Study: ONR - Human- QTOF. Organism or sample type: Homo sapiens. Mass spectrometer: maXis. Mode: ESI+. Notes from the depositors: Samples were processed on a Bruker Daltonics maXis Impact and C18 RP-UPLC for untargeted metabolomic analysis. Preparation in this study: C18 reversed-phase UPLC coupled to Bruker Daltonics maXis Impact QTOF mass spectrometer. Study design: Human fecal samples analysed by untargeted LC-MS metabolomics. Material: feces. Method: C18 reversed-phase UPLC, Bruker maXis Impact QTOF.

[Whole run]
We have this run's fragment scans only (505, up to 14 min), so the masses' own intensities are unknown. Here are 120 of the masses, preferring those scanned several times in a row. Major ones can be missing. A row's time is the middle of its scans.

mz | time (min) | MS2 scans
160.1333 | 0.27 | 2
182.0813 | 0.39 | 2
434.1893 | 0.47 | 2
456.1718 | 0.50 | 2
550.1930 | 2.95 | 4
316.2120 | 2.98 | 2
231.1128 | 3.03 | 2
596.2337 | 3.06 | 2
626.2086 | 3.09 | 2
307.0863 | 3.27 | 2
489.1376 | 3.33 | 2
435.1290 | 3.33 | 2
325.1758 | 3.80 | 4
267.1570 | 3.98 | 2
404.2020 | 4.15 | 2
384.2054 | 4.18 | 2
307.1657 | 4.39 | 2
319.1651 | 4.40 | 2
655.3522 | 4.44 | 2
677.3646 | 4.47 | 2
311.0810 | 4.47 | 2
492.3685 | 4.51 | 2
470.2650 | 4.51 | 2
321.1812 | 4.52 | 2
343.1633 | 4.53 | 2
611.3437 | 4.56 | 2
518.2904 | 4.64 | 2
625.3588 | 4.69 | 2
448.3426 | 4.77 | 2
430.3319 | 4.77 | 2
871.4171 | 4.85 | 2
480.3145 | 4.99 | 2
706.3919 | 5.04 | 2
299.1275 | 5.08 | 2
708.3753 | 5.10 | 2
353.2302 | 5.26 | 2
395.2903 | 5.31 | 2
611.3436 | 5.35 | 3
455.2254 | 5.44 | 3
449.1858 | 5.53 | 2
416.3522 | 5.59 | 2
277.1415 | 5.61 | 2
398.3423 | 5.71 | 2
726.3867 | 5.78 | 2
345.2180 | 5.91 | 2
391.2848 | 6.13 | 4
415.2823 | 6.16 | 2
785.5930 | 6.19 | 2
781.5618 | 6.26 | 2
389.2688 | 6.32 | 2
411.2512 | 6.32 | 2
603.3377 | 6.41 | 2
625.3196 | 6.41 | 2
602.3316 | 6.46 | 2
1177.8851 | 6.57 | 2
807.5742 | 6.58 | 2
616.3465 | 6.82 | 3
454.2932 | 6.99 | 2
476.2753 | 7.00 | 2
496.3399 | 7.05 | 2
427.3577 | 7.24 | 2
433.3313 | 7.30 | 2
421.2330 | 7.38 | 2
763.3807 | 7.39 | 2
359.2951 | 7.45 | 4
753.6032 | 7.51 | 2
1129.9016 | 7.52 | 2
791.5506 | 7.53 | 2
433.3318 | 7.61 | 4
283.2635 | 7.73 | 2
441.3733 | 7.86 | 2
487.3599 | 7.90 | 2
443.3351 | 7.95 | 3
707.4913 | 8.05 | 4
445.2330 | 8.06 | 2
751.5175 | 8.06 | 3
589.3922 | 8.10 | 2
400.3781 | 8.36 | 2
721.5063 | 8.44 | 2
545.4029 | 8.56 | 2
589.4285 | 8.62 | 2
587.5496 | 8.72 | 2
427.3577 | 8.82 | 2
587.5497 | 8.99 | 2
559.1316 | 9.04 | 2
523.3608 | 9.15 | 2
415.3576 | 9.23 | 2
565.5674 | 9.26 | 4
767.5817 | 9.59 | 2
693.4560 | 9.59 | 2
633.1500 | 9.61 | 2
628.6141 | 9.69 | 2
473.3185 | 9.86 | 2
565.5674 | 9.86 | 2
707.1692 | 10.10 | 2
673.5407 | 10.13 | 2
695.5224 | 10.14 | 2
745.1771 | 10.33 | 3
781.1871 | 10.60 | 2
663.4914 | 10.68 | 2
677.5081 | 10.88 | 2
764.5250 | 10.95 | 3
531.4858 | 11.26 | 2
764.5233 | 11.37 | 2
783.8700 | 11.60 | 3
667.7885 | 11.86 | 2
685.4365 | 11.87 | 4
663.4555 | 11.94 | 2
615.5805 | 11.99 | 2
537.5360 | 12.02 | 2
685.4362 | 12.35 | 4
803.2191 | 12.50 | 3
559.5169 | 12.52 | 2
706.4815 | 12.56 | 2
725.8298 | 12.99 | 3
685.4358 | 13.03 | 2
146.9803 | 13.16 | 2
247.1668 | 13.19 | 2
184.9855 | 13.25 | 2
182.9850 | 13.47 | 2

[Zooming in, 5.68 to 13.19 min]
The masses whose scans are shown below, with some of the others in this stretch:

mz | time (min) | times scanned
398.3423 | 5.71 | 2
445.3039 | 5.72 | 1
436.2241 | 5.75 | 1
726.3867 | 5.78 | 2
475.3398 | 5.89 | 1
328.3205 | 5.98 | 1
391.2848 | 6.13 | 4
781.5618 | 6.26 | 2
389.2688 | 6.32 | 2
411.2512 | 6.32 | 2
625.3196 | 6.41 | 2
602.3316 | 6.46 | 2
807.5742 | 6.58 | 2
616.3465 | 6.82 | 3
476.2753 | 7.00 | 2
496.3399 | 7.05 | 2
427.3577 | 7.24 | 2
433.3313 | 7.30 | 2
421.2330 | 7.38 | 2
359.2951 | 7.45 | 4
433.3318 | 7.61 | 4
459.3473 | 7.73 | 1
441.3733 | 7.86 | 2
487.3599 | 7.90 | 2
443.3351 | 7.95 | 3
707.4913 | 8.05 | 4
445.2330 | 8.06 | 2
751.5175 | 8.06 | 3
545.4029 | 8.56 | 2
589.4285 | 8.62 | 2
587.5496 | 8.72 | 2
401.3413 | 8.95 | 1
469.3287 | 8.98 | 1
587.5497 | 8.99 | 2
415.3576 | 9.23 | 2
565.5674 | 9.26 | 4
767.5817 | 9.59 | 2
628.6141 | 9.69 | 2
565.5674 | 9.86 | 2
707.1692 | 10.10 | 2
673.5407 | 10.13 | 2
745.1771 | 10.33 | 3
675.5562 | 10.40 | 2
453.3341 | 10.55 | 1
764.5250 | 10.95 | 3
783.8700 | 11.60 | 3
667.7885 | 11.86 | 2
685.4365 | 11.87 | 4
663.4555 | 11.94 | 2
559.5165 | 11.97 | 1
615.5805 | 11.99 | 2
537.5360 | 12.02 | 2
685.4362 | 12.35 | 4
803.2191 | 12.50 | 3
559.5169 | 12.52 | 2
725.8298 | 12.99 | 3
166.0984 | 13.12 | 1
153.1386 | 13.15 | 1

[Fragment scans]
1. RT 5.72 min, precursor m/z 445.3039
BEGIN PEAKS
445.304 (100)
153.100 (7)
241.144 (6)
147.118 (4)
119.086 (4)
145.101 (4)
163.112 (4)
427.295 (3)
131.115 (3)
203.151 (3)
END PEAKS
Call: Tentative composition C24H42N2NaO4+.
Peak formulas, by exact mass: 445.304 C24H42N2NaO4+ precursor | 241.144 C13H21O4+ | 203.151 C11H20N2Na+ | 163.112 C11H15O+ | 153.100 C6H14N2NaO+ | 145.101 C11H13+ | 119.086 C9H11+

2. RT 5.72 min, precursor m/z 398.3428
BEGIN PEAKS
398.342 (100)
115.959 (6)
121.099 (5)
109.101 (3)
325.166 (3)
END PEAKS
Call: Tentative composition C27H44NO+.

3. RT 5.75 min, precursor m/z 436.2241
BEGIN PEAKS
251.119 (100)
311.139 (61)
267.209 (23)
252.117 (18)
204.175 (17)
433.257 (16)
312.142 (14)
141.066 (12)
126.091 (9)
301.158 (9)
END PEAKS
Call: Tentative composition C25H30N3O4+.
Peak formulas, by exact mass: 311.139 C18H19N2O3+ | 301.158 C22H21O+ | 251.119 C16H15N2O+ | 204.175 C14H22N+ | 141.066 C6H9N2O2+ | 126.091 C7H12NO+

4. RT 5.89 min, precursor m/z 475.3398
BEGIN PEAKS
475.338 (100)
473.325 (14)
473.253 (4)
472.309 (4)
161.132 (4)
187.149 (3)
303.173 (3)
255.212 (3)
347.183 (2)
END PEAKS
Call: The ion is C27H48NaO5+. Another ion of the same compound would help confirm this.

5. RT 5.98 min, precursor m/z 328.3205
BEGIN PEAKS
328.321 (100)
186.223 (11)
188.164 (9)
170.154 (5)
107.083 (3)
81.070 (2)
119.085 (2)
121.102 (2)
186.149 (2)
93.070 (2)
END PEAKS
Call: C20H42NO2+; most likely C20H42NO2 as [M]+. No structure assigned.
Peak formulas, by exact mass: 328.321 C20H42NO2+ precursor | 188.164 C10H22NO2+ | 186.149 C10H20NO2+ | 170.154 C10H20NO+ | 121.102 C9H13+ | 119.085 C9H11+ | 93.070 C7H9+ | 81.070 C6H9+
Chance of each structure for C20H41NO2 [M]+: 8-[decyl(dimethyl)azaniumyl]octanoate, CCCCCCCCCC[N+](C)(C)CCCCCCCC(=O)[O-] (0.18) | something else (0.82)

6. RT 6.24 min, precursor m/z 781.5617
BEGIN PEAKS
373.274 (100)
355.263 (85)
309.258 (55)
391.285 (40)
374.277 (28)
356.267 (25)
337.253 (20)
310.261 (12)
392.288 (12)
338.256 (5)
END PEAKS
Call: The ion is C48H77O8+.
Peak formulas, by exact mass: 391.285 C24H39O4+ | 373.274 C24H37O3+ | 355.263 C24H35O2+ | 337.253 C24H33O+ | 309.258 C23H33+

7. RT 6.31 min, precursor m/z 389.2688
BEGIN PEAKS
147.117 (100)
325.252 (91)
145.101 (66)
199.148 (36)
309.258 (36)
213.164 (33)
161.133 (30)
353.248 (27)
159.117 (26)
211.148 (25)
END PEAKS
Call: The ion is C24H37O4+.
Peak formulas, by exact mass: 353.248 C24H33O2+ (2 H2O lost) | 325.252 C23H33O+ (CH2O2 + H2O lost) | 309.258 C23H33+ (CH4O4 lost) | 213.164 C16H21+ | 211.148 C16H19+ | 199.148 C15H19+ | 161.133 C12H17+ | 159.117 C12H15+ | 147.117 C11H15+ | 145.101 C11H13+

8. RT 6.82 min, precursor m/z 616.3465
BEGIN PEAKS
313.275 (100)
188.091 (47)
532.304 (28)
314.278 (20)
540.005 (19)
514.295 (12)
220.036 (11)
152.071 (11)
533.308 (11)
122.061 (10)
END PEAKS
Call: C27H55NO12P+; most likely C27H54NO12P as [M+H]+. No structure assigned.
Peak formulas, by exact mass: 532.304 C26H47NO8P+ | 514.295 C26H45NO7P+ | 313.275 C19H37O3+ | 188.091 C8H14NO4+ | 152.071 C8H10NO2+ | 122.061 C7H8NO+
Chance of each structure for C27H54NO12P [M+H]+: CCCCCCCCCCCCCCCC(=O)OCC(O)COP(=O)(O)OCCNCC1(O)OCC(O)C(O)C1O (0.41) | CCCCCCCCCCCCCCCC(=O)OC(CO)COP(=O)(O)OCCNCC1(O)OCC(O)C(O)C1O (0.13) | something else (0.46)

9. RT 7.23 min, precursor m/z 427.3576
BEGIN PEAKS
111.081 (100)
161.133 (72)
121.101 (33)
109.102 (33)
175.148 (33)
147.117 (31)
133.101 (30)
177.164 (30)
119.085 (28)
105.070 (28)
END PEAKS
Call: The ion is C29H47O2+.
Peak formulas, by exact mass: 177.164 C13H21+ | 175.148 C13H19+ | 161.133 C12H17+ | 147.117 C11H15+ | 133.101 C10H13+ | 121.101 C9H13+ | 119.085 C9H11+ | 111.081 C7H11O+ | 109.102 C8H13+ | 105.070 C8H9+

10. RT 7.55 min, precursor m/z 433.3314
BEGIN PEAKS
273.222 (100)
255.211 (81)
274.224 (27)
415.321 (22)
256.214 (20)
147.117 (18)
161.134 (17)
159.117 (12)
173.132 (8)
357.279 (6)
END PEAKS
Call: The ion is C27H45O4+.
Peak formulas, by exact mass: 415.321 C27H43O3+ (H2O lost) | 357.279 C24H37O2+ (C3H8O2 lost) | 273.222 C19H29O+ | 255.211 C19H27+ | 173.132 C13H17+ | 159.117 C12H15+ | 147.117 C11H15+

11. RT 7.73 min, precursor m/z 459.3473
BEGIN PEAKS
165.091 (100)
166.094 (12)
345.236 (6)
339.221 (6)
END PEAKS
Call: Tentative formulas, best first: C29H47O4+ 0.39. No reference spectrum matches.

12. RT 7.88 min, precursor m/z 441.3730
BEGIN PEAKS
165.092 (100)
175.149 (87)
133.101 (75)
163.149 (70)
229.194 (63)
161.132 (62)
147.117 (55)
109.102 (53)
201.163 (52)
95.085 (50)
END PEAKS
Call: The ion is C30H49O2+.
Peak formulas, by exact mass: 201.163 C15H21+ | 175.149 C13H19+ | 165.092 C10H13O2+ | 163.149 C12H19+ | 161.132 C12H17+ | 147.117 C11H15+ | 133.101 C10H13+ | 109.102 C8H13+ | 95.085 C7H11+

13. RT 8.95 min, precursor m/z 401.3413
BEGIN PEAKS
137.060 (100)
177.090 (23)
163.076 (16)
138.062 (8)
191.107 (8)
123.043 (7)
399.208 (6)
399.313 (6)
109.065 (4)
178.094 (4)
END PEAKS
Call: The ion is C27H45O2+. Class: Prenol lipids.
Peak formulas, by exact mass: 191.107 C12H15O2+ | 177.090 C11H13O2+ | 163.076 C10H11O2+ | 137.060 C8H9O2+ | 109.065 C7H9O+

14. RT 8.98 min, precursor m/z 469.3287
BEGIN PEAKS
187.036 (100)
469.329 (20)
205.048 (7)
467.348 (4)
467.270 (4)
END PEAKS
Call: The ion is C28H46NaO4+.
Peak formulas, by exact mass: 469.329 C28H46NaO4+ precursor | 205.048 C9H10NaO4+ | 187.036 C9H8NaO3+

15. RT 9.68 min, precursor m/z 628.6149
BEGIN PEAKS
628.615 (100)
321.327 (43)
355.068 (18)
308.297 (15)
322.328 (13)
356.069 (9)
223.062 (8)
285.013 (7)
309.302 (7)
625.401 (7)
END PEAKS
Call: [M]+ of C41H78N3O; a weak lead is CCCCCCCCC=CCCCCCCCC(=O)NCC[N+]1(C)CCN=C1CCCCCCCC=CCCCCCCCC or something close to it.

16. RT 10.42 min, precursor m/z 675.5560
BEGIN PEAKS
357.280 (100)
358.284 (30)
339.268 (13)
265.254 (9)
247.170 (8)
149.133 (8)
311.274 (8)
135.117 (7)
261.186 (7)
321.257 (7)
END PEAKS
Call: The ion is C42H75O6+.
Peak formulas, by exact mass: 357.280 C24H37O2+ | 339.268 C24H35O+ | 321.257 C24H33+ | 311.274 C23H35+ | 265.254 C18H33O+ | 247.170 C16H23O2+ | 149.133 C11H17+ | 135.117 C10H15+

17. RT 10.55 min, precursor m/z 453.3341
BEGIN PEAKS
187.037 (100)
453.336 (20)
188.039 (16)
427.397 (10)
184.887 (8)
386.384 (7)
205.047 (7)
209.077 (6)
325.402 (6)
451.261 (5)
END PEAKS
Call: Tentative formulas, best first: C23H50O6P+ 0.35. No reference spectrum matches.

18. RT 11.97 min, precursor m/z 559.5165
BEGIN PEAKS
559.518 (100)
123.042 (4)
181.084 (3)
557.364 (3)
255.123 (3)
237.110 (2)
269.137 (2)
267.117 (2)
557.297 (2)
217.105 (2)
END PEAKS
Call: The ion is C34H68N2NaO2+. Another ion of the same compound would help confirm this.

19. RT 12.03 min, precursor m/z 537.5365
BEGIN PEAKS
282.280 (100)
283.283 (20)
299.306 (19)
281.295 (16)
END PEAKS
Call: [M+H]+ of C34H68N2O2; a weak lead is N-[2-(hexadecanoylamino)ethyl]hexadecanamide, CCCCCCCCCCCCCCCC(=O)NCCNC(=O)CCCCCCCCCCCCCCC or something close to it. Class: Fatty Acyls.
Peak formulas, by exact mass: 299.306 C18H39N2O+ | 282.280 C18H36NO+ | 281.295 C18H37N2+

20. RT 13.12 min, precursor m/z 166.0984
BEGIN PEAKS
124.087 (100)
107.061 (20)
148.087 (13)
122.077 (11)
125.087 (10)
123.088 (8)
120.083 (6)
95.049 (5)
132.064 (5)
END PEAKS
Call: C8H12N3O+; most likely C8H11N3O as [M+H]+. No structure assigned.
Peak formulas, by exact mass: 148.087 C8H10N3+ (H2O lost) | 124.087 C6H10N3+ (C2H2O lost) | 107.061 C6H7N2+ (C2H5NO lost) | 95.049 C6H7O+ (C2H5N3 lost)
Chance of each structure for C8H11N3O [M+H]+: N-(4,6-dimethylpyrimidin-2-yl)acetamide, CC(=O)Nc1nc(C)cc(C)n1 (0.05) | N-(2,5-dimethylpyrimidin-4-yl)acetamide, CC(=O)Nc1nc(C)ncc1C (in silico) (0.05) | something else (0.90)

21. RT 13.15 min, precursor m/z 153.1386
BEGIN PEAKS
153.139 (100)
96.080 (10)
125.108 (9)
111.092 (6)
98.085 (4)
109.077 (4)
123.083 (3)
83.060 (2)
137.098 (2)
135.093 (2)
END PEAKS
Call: The ion is C9H17N2+.
Peak formulas, by exact mass: 153.139 C9H17N2+ precursor | 125.108 C7H13N2+ (C2H4 lost) | 111.092 C6H11N2+ (C3H6 lost) | 109.077 C6H9N2+ (C3H8 lost) | 96.080 C6H10N+ (C3H7N lost) | 83.060 C4H7N2+ (C5H10 lost)

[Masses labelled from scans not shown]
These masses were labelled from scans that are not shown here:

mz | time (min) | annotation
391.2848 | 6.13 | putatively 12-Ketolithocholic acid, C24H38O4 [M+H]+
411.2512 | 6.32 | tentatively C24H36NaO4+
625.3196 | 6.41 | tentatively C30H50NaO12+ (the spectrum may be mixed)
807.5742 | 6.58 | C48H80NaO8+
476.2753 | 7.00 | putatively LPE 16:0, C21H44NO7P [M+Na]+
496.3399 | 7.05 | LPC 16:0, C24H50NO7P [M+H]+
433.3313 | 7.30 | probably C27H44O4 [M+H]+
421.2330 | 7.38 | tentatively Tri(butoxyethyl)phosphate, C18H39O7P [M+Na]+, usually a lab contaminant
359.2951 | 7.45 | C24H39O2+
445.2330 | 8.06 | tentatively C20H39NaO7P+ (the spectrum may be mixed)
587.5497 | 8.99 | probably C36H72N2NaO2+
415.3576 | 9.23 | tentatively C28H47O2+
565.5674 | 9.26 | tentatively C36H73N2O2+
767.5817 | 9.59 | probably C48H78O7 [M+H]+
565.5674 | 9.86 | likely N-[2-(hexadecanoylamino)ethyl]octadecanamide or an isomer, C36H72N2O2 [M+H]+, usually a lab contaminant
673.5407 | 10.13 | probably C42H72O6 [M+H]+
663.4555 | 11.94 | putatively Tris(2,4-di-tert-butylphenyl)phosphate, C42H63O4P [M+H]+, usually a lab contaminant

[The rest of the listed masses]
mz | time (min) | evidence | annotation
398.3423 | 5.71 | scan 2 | tentatively C27H44NO+
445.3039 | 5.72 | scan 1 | tentatively C24H42N2NaO4+
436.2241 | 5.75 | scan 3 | tentatively C25H30N3O4+
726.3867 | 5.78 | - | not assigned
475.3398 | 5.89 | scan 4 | probably C27H48NaO5+
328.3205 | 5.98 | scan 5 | probably C20H42NO2 [M]+
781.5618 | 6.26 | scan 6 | C48H77O8+
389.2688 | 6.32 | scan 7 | C24H37O4+
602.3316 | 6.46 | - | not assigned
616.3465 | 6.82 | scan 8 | probably C27H54NO12P [M+H]+
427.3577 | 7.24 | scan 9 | C29H47O2+
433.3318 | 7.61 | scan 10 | C27H45O4+
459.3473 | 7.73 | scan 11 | not assigned
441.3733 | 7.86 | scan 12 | C30H49O2+
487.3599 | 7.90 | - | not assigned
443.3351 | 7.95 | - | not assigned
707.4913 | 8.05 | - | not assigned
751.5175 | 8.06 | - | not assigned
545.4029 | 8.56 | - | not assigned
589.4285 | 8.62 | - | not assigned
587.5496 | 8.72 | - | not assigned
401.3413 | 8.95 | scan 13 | C27H45O2+
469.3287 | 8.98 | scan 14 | C28H46NaO4+
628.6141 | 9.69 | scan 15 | tentatively CCCCCCCCC=CCCCCCCCC(=O)NCC[N+]1(C)CCN=C1CCCCCCCC=CCCCCCCCC or an isomer, C41H78N3O [M]+, usually a lab contaminant
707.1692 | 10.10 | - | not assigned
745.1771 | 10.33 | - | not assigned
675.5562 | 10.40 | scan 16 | C42H75O6+
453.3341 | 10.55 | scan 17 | not assigned
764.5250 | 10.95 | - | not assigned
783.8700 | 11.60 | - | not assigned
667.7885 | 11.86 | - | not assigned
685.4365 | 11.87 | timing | probably [M+Na]+ of the molecule that gives 663.4555 (putatively Tris(2,4-di-tert-butylphenyl)phosphate), usually a lab contaminant
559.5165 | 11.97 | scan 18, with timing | probably [M+Na]+ of the molecule that gives 537.5360 (tentatively N-[2-(hexadecanoylamino)ethyl]hexadecanamide or an isomer), usually a lab contaminant
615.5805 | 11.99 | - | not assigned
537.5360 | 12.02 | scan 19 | tentatively N-[2-(hexadecanoylamino)ethyl]hexadecanamide or an isomer, C34H68N2O2 [M+H]+, usually a lab contaminant
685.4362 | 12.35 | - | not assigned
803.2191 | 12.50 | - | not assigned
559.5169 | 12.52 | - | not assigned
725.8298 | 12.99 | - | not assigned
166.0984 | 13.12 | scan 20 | probably C8H11N3O [M+H]+
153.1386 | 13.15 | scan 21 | C9H17N2+

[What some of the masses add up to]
- At 11.94 min, 2 masses probably come from one molecule, putatively Tris(2,4-di-tert-butylphenyl)phosphate (C42H63O4P), usually a lab contaminant: 663.4555 [M+H]+ and 685.4365 [M+Na]+.
- At 12.02 min, 2 masses probably come from one molecule, tentatively N-[2-(hexadecanoylamino)ethyl]hexadecanamide or an isomer (C34H68N2O2), usually a lab contaminant: 537.5360 [M+H]+ and 559.5165 [M+Na]+.